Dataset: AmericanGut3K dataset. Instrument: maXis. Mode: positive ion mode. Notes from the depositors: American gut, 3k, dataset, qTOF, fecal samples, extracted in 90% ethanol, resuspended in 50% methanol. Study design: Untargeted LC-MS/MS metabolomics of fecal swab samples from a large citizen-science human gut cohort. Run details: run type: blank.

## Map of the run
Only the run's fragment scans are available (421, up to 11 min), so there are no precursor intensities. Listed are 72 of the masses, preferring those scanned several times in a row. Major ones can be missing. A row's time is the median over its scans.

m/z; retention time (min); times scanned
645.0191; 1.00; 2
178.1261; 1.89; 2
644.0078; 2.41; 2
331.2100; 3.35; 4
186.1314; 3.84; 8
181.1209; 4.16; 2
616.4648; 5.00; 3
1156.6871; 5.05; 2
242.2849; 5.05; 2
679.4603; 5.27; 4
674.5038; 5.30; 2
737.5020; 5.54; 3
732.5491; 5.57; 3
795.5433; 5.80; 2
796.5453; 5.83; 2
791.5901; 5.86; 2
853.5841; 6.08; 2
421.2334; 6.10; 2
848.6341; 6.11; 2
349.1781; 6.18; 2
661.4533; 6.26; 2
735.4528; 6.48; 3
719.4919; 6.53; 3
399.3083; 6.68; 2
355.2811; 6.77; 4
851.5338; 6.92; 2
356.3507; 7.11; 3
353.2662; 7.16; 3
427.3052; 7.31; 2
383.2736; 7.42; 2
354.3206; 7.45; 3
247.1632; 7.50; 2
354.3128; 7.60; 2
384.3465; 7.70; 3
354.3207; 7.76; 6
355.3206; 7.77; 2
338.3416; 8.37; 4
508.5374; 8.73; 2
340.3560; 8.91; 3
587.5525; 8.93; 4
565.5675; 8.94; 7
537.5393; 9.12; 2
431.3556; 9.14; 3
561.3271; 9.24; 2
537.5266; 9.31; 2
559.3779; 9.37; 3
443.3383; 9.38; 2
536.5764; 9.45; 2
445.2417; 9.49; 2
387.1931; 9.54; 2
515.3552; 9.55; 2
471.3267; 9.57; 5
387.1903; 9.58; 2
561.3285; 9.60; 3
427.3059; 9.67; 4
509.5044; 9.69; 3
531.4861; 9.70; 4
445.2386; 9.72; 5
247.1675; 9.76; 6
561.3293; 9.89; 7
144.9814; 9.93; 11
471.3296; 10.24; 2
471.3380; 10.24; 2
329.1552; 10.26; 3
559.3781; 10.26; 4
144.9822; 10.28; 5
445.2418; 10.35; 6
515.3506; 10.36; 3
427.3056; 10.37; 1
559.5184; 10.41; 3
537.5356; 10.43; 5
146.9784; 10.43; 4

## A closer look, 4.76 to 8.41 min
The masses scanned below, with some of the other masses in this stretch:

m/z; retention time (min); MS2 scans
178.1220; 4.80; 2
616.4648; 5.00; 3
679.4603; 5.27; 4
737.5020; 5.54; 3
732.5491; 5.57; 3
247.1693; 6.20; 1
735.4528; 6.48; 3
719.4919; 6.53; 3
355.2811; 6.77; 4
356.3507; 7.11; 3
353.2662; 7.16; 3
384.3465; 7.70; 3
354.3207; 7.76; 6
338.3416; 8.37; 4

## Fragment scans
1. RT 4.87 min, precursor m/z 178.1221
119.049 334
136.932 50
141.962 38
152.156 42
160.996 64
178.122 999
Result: Ion formula C11H16NO+; adduct and structure open. (p = 0.97).
Peaks:
119.049 C8H7O+ loss of C3H9N
178.122 C11H16NO+ precursor

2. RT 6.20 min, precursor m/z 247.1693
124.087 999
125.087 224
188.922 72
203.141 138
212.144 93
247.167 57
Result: Ion formula C16H23O2+; adduct and structure open. (p = 0.94)

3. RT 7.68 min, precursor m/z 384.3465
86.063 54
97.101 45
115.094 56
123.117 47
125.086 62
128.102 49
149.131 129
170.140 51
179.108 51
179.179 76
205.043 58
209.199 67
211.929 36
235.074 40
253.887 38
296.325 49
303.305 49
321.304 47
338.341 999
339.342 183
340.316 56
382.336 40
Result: Ion formula C23H46NO3+; adduct and structure open. (p = 0.95).
Possible structures for C23H45NO3 [M+H]+ (probability):
0.11 2-(octadecylamino)-5-oxopentanoic acid, CCCCCCCCCCCCCCCCCCNC(CCC=O)C(=O)O
0.89 none of these
Peaks:
97.101 C7H13+
123.117 C9H15+
149.131 C11H17+
179.179 C13H23+
303.305 C22H39+
338.341 C22H44NO+ loss of CH2O2

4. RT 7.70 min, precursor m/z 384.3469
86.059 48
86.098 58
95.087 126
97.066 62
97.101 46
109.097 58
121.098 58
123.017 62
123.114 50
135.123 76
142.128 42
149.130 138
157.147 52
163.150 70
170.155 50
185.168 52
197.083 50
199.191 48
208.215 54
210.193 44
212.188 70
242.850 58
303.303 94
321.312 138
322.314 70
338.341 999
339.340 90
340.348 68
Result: Ion formula C23H46NO3+; adduct and structure open. (p = 1.00).
Peaks:
86.059 C4H8NO+
97.101 C7H13+
303.303 C22H39+
338.341 C22H44NO+ loss of CH2O2

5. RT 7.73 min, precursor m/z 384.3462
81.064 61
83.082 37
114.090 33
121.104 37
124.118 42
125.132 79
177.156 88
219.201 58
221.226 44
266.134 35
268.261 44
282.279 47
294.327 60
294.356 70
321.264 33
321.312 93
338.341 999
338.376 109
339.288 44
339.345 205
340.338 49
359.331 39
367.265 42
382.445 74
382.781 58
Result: Ion formula C23H46NO3+; adduct and structure open. (p = 0.97).
Peaks:
125.132 C9H17+
221.226 C16H29+
282.279 C18H36NO+
338.341 C22H44NO+ loss of CH2O2
339.288 C21H39O3+ loss of C2H7N

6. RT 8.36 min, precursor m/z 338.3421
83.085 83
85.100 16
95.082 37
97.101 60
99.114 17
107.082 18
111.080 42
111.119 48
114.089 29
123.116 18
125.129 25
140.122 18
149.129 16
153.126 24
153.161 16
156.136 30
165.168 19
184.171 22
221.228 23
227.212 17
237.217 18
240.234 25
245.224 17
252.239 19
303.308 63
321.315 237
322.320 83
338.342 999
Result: Ion formula C22H44NO+; adduct and structure open. (p = 0.99).
Peaks:
83.085 C6H11+
97.101 C7H13+
111.080 C7H11O+
123.116 C9H15+
321.315 C22H41O+ loss of NH3
338.342 C22H44NO+ precursor

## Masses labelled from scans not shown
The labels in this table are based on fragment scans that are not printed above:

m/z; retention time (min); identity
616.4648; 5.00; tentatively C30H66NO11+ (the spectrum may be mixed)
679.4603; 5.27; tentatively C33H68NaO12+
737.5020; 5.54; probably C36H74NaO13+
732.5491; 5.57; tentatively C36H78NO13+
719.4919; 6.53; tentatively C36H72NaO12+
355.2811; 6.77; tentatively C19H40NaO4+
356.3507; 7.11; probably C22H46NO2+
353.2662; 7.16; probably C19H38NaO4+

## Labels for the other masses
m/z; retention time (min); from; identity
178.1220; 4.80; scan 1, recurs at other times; C11H16NO+ (perhaps background, or a peak's tail)
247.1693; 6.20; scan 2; C16H23O2+
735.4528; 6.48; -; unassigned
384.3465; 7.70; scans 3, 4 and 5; C23H46NO3+
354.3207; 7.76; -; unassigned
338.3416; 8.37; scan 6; C22H44NO+